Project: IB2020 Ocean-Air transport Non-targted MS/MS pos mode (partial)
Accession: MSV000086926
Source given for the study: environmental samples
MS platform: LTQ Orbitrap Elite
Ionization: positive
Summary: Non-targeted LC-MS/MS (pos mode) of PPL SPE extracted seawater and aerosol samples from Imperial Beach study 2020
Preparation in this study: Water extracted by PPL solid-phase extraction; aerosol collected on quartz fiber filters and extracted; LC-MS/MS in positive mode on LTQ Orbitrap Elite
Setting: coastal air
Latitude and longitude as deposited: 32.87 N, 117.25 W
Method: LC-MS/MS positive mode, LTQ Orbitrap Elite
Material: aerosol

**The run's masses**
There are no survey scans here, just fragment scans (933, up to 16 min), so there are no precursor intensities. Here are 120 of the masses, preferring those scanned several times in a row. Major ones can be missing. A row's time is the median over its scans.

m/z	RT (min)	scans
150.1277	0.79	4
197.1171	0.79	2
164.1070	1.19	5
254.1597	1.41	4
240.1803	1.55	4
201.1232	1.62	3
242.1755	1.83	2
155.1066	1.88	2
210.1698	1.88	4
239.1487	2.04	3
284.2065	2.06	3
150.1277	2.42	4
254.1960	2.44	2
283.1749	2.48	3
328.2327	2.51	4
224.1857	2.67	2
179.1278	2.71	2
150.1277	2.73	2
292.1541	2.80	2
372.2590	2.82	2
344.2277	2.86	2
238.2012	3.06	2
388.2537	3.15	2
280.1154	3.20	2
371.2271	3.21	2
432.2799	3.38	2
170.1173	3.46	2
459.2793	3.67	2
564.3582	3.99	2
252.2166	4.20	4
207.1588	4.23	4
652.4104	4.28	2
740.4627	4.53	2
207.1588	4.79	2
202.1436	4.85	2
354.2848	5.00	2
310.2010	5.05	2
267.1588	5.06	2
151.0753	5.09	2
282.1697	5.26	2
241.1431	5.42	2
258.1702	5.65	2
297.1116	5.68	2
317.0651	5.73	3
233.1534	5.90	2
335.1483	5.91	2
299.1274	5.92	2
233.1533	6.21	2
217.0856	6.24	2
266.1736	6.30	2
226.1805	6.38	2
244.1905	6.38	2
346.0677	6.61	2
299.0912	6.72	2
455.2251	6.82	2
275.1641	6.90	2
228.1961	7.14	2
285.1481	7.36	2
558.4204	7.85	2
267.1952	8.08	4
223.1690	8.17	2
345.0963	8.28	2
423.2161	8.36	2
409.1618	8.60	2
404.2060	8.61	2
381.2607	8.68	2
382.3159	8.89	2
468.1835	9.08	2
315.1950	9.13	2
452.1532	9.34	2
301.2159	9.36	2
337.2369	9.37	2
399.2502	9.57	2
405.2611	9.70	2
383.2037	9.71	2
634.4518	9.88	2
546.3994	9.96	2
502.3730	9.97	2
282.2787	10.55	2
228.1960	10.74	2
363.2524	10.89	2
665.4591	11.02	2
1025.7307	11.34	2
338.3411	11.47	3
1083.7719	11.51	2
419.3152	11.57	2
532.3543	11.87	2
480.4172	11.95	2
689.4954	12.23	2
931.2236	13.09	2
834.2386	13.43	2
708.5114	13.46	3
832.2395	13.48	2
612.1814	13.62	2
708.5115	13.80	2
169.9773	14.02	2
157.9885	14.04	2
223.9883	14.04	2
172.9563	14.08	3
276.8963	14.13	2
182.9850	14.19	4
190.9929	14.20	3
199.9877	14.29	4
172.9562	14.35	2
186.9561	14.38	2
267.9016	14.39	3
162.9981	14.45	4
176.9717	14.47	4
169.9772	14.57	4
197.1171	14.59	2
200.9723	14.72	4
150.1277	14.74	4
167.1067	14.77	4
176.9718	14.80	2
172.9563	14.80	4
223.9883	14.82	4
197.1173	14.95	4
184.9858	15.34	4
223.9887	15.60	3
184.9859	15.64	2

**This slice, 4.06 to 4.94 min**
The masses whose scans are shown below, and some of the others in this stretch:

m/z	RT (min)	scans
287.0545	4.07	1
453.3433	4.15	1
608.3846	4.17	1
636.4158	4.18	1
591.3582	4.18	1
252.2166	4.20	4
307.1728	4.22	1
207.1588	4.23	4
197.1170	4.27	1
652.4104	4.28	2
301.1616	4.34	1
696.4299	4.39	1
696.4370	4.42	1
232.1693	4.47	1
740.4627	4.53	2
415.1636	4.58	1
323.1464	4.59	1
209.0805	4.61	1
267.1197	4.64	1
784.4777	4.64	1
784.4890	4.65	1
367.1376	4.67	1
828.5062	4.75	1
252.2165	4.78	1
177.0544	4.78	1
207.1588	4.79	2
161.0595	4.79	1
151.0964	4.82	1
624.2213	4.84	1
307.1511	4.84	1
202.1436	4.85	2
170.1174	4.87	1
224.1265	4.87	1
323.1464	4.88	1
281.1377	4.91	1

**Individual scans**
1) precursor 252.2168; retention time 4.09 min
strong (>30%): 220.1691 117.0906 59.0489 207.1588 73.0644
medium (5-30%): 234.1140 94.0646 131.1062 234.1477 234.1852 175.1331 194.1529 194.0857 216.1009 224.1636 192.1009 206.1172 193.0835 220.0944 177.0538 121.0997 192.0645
Ion formula probably C12H30NO4+. (p = 0.50).
Peak assignments: m/z 59.0489 C3H7O+; m/z 73.0644 C4H9O+; m/z 117.0906 C6H13O2+; m/z 131.1062 C7H15O2+; m/z 175.1331 C9H19O3+; m/z 207.1588 C10H23O4+

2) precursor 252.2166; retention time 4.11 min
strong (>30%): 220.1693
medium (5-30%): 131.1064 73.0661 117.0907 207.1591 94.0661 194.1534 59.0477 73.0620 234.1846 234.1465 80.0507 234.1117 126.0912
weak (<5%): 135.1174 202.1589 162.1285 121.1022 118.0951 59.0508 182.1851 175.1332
Ion formula probably C12H30NO4+. A better scan would help confirm this.

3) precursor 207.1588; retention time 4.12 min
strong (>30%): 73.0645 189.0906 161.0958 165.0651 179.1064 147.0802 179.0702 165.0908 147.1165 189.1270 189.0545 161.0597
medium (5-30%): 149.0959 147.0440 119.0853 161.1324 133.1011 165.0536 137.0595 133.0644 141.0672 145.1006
The ion is C10H23O4+. A better scan would help confirm this.

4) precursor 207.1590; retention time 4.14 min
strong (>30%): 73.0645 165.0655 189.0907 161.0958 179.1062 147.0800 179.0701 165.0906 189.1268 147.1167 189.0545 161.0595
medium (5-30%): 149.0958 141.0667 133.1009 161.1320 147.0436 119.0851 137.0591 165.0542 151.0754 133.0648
The ion is C10H23O4+. A better scan would help confirm this.

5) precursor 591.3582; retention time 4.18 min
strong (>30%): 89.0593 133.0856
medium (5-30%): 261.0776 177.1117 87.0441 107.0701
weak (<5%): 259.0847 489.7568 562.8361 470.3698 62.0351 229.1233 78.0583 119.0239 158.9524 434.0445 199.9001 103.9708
Best structure, with high confidence: HO-PEG13-OH, OCCOCCOCCOCCOCCOCCOCCOCCOCCOCCOCCOCCOCCO (C26H54O14, [M+H]+). (p = 0.94).
Chance of each structure for C26H54O14 [M+H]+: HO-PEG13-OH, OCCOCCOCCOCCOCCOCCOCCOCCOCCOCCOCCOCCOCCO: 94%; something else: 6%
Peak assignments: m/z 87.0441 C4H7O2+; m/z 89.0593 C4H9O2+ from *CCOCCO; m/z 107.0701 C4H11O3+ from *OCCOCCO; m/z 133.0856 C6H13O3+ from *CCOCCOCCO; m/z 177.1117 C8H17O4+ from *CCOCCOCCOCCO

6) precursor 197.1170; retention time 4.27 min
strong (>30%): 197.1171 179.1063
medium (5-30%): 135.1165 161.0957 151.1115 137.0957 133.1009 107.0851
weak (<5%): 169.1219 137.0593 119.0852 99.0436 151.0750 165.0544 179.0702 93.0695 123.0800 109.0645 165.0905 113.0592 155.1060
Ion C11H17O3+, likely [M+H]+ of C11H16O3; structure open. (p = 0.89).
Chance of each structure for C11H16O3 [M+H]+: Loliolide, CC1(C)CC(O)CC2(C)OC(=O)C=C12: 20%; something else: 80%
Peak assignments: m/z 99.0436 C5H7O2+; m/z 107.0851 C8H11+; m/z 119.0852 C9H11+; m/z 133.1009 C10H13+; m/z 135.1165 C10H15+; m/z 137.0593 C8H9O2+; m/z 137.0957 C9H13O+; m/z 151.1115 C10H15O+; m/z 161.0957 C11H13O+; m/z 169.1219 C10H17O2+; m/z 179.1063 C11H15O2+; m/z 197.1171 C11H17O3+ precursor

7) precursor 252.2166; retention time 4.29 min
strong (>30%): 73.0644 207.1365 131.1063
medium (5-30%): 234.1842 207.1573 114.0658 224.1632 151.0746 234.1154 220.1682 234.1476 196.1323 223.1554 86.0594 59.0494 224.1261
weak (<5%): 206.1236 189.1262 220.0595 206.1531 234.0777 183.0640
Ion formula probably C12H30NO4+. A better scan would help confirm this.

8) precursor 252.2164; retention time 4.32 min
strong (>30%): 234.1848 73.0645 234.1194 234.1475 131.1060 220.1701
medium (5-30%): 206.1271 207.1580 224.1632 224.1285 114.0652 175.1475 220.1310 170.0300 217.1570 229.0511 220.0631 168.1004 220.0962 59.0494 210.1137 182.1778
Ion formula probably C12H30NO4+. A better scan would help confirm this.

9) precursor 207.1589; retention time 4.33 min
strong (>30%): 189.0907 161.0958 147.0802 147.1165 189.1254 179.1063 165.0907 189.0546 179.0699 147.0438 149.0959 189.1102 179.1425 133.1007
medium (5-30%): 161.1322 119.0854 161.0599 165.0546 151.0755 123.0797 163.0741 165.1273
The ion is C10H23O4+. A better scan would help confirm this.

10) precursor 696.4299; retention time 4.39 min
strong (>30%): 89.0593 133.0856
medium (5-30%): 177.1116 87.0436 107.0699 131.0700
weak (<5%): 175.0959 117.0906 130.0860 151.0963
Ranked ion formulas (unconfirmed): C37H62NO11+, score 0.50. Fragments with one fitting formula: 133.0856 C6H13O3+, 131.0700 C6H11O3+, 107.0699 C4H11O3+, 89.0593 C4H9O2+, 87.0436 C4H7O2+. Possible markers: 133.0856 (polyethylene glycol unit), 89.0593 (polyethylene glycol unit).

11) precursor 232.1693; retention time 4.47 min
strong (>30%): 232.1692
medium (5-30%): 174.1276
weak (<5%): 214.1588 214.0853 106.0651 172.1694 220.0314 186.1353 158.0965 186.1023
Ion C15H22NO+, likely [M+H]+ of C15H21NO; structure open. (p = 0.85).
Peak assignments: m/z 106.0651 C7H8N+; m/z 174.1276 C12H16N+; m/z 214.1588 C15H20N+; m/z 232.1692 C15H22NO+ precursor

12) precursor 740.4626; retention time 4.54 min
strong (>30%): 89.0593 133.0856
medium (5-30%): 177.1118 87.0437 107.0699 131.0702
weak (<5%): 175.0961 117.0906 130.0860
[M+NH4]+ of C32H66O17, probably HO-PEG16-OH, OCCOCCOCCOCCOCCOCCOCCOCCOCCOCCOCCOCCOCCOCCOCCOCCO. (p = 0.84).
Chance of each structure for C32H66O17 [M+NH4]+: HO-PEG16-OH, OCCOCCOCCOCCOCCOCCOCCOCCOCCOCCOCCOCCOCCOCCOCCOCCO: 84%; something else: 16%
Peak assignments: m/z 87.0437 C4H7O2+; m/z 89.0593 C4H9O2+ from *CCOCCO; m/z 107.0699 C4H11O3+ from *OCCOCCO; m/z 131.0702 C6H11O3+; m/z 133.0856 C6H13O3+ from *CCOCCOCCO; m/z 177.1118 C8H17O4+ from *CCOCCOCCOCCO

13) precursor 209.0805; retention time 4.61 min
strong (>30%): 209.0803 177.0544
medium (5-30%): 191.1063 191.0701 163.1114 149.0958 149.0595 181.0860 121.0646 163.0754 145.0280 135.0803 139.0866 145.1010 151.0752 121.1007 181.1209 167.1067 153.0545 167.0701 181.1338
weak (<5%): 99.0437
The ion is C11H13O4+. (p = 1.00).
Peak assignments: m/z 99.0437 C5H7O2+; m/z 121.0646 C8H9O+; m/z 121.1007 C9H13+; m/z 135.0803 C9H11O+; m/z 145.0280 C9H5O2+; m/z 149.0595 C9H9O2+; m/z 151.0752 C9H11O2+; m/z 153.0545 C8H9O3+; m/z 163.0754 C10H11O2+; m/z 167.0701 C9H11O3+; m/z 177.0544 C10H9O3+; m/z 181.0860 C10H13O3+; m/z 191.0701 C11H11O3+; m/z 209.0803 C11H13O4+ precursor

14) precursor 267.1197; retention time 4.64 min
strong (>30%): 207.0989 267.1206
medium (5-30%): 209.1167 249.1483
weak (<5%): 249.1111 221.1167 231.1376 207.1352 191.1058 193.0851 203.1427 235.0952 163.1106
Ion formula probably C12H20NaO5+. This ion alone may not settle the call. (p = 0.86).
Peak assignments: m/z 207.0989 C10H16NaO3+; m/z 209.1167 C12H17O3+; m/z 267.1206 C12H20NaO5+ precursor

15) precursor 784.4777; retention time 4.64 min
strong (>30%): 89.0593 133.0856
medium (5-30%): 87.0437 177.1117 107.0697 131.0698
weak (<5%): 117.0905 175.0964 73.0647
Fragments with one fitting formula: 133.0856 C6H13O3+, 131.0698 C6H11O3+, 107.0697 C4H11O3+, 89.0593 C4H9O2+, 87.0437 C4H7O2+. Possible markers: 133.0856 (polyethylene glycol unit), 89.0593 (polyethylene glycol unit).

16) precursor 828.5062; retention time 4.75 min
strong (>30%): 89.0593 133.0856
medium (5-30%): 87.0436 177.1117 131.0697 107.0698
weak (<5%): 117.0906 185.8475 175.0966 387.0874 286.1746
Fragments with one fitting formula: 133.0856 C6H13O3+, 131.0697 C6H11O3+, 107.0698 C4H11O3+, 89.0593 C4H9O2+, 87.0436 C4H7O2+. Possible markers: 133.0856 (polyethylene glycol unit), 89.0593 (polyethylene glycol unit).

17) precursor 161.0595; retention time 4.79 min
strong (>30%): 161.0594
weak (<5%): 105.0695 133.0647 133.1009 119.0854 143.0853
The ion is C10H9O2+. (p = 1.00).
Peak assignments: m/z 105.0695 C8H9+; m/z 133.0647 C9H9O+; m/z 161.0594 C10H9O2+ precursor

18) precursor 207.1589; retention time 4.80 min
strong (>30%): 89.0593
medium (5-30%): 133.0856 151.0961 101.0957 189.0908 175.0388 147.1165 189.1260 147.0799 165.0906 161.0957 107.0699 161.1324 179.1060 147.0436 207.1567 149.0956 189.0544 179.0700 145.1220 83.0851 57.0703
[M+H]+ of C10H22O4; best candidate, uncertain: Triethylene glycol monobutyl ether, CCCCOCCOCCOCCO. (p = 0.64).
Chance of each structure for C10H22O4 [M+H]+: Triethylene glycol monobutyl ether, CCCCOCCOCCOCCO: 64%; something else: 36%
Peak assignments: m/z 57.0703 C4H9+; m/z 83.0851 C6H11+; m/z 89.0593 C4H9O2+; m/z 101.0957 C6H13O+; m/z 107.0699 C4H11O3+; m/z 133.0856 C6H13O3+; m/z 145.1220 C8H17O2+; m/z 151.0961 C6H15O4+; m/z 207.1567 C10H23O4+ precursor

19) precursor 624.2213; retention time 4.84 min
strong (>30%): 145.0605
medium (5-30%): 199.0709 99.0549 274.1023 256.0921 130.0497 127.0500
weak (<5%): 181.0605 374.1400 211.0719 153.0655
Ranked ion formulas (unconfirmed): C22H39N3NaO16+, score 0.10. Fragments with one fitting formula: 145.0605 C5H9N2O3+, 130.0497 C5H8NO3+, 127.0500 C5H7N2O2+, 99.0549 C4H7N2O+.

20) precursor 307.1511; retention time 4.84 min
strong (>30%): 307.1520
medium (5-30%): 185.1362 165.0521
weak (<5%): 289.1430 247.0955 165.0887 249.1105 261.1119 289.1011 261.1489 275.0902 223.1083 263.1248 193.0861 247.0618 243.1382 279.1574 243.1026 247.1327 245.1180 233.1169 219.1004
Ion formula probably C15H24NaO5+.

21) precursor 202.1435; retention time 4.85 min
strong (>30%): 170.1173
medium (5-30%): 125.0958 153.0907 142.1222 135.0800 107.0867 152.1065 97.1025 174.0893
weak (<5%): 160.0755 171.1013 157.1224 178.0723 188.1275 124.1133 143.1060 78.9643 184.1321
Ion C10H20NO3+, likely [M+H]+ of C10H19NO3; structure open. (p = 0.97).
Chance of each structure for C10H19NO3 [M+H]+: methyl 9-amino-9-oxononanoate, COC(=O)CCCCCCCC(N)=O: 42%; 10-amino-10-oxodecanoic acid, NC(=O)CCCCCCCCC(=O)O: 3%; 8-amino-3,6-dimethyl-8-oxooctanoic acid, CC(CCC(C)CC(=O)O)CC(N)=O: 3%; something else: 52%
Peak assignments: m/z 125.0958 C8H13O+; m/z 135.0800 C9H11O+; m/z 142.1222 C8H16NO+; m/z 152.1065 C9H14NO+; m/z 153.0907 C9H13O2+; m/z 170.1173 C9H16NO2+

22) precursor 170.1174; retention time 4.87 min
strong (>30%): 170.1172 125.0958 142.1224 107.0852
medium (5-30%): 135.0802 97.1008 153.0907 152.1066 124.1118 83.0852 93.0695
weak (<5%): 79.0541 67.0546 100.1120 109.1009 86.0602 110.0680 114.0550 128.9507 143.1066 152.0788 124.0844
The ion is C9H16NO2+. Possibly formed in the source. (p = 1.00).
Peak assignments: m/z 67.0546 C5H7+; m/z 79.0541 C6H7+; m/z 83.0852 C6H11+; m/z 86.0602 C4H8NO+; m/z 93.0695 C7H9+; m/z 97.1008 C7H13+; m/z 100.1120 C6H14N+; m/z 107.0852 C8H11+; m/z 109.1009 C8H13+; m/z 114.0550 C5H8NO2+; m/z 124.1118 C8H14N+; m/z 125.0958 C8H13O+; m/z 135.0802 C9H11O+; m/z 142.1224 C8H16NO+; m/z 143.1066 C8H15O2+; m/z 152.1066 C9H14NO+; m/z 153.0907 C9H13O2+; m/z 170.1172 C9H16NO2+ precursor

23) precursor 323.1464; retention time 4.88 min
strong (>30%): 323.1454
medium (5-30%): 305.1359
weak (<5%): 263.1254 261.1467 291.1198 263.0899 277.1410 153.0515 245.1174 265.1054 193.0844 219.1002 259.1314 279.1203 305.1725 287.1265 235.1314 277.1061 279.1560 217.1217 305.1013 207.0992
Ion formula probably C15H24NaO6+. (p = 0.80).
Peak assignments: m/z 153.0515 C6H10NaO3+; m/z 207.0992 C10H16NaO3+; m/z 217.1217 C14H17O2+; m/z 245.1174 C15H17O3+; m/z 261.1467 C14H22NaO3+; m/z 263.1254 C13H20NaO4+; m/z 277.1410 C14H22NaO4+; m/z 279.1203 C13H20NaO5+; m/z 279.1560 C14H24NaO4+; m/z 291.1198 C14H20NaO5+; m/z 305.1359 C15H22NaO5+; m/z 323.1454 C15H24NaO6+ precursor

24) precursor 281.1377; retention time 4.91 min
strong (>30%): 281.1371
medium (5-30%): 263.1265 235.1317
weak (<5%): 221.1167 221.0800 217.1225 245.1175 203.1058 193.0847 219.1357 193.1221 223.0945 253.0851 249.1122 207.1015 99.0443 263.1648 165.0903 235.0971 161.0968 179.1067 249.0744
Ion C15H21O5+, likely [M+H]+ of C15H20O5; structure open. (p = 0.84).
Peak assignments: m/z 99.0443 C5H7O2+; m/z 161.0968 C11H13O+; m/z 165.0903 C10H13O2+; m/z 179.1067 C11H15O2+; m/z 193.0847 C11H13O3+; m/z 193.1221 C12H17O2+; m/z 203.1058 C13H15O2+; m/z 207.1015 C12H15O3+; m/z 217.1225 C14H17O2+; m/z 221.0800 C12H13O4+; m/z 221.1167 C13H17O3+; m/z 235.0971 C13H15O4+; m/z 235.1317 C14H19O3+; m/z 245.1175 C15H17O3+; m/z 249.1122 C14H17O4+; m/z 263.1265 C15H19O4+; m/z 281.1371 C15H21O5+ precursor

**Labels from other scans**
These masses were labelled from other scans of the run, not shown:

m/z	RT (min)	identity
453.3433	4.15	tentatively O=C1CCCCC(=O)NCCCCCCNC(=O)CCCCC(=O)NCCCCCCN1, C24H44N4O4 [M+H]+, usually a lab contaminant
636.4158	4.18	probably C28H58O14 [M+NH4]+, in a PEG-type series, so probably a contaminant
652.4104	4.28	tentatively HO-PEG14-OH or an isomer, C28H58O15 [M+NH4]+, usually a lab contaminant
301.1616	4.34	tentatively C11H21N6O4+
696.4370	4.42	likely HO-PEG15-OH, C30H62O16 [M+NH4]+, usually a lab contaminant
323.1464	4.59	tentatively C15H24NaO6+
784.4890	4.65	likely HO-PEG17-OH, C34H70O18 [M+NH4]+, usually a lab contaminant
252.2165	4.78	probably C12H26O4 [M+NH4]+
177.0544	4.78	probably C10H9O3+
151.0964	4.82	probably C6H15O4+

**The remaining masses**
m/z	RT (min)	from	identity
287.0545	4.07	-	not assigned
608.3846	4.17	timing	probably [M+NH4]+ of the molecule that gives 591.3582 (HO-PEG13-OH), usually a lab contaminant
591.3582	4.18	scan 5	HO-PEG13-OH, C26H54O14 [M+H]+, usually a lab contaminant
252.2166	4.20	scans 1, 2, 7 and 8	tentatively C12H30NO4+
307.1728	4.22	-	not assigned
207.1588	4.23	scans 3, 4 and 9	probably C10H23O4+
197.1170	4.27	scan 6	probably C11H16O3 [M+H]+
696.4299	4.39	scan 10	not assigned
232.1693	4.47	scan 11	probably C15H21NO [M+H]+
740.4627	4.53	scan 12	likely HO-PEG16-OH, C32H66O17 [M+NH4]+, usually a lab contaminant
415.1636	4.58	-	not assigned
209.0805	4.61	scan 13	C11H13O4+
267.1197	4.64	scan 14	tentatively C12H20NaO5+
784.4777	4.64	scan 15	not assigned
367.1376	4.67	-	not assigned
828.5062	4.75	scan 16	not assigned
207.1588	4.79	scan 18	tentatively Triethylene glycol monobutyl ether, C10H22O4 [M+H]+, usually a lab contaminant
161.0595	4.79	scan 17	C10H9O2+
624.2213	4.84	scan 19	not assigned
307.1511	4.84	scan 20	tentatively C15H24NaO5+
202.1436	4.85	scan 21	probably C10H19NO3 [M+H]+
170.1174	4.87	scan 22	C9H16NO2+
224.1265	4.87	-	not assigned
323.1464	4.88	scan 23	tentatively C15H24NaO6+
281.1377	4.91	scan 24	probably C15H20O5 [M+H]+

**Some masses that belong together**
- At 4.18 min, 2 masses probably come from one molecule, HO-PEG13-OH (C26H54O14), usually a lab contaminant: 591.3582 [M+H]+ and 608.3846 [M+NH4]+.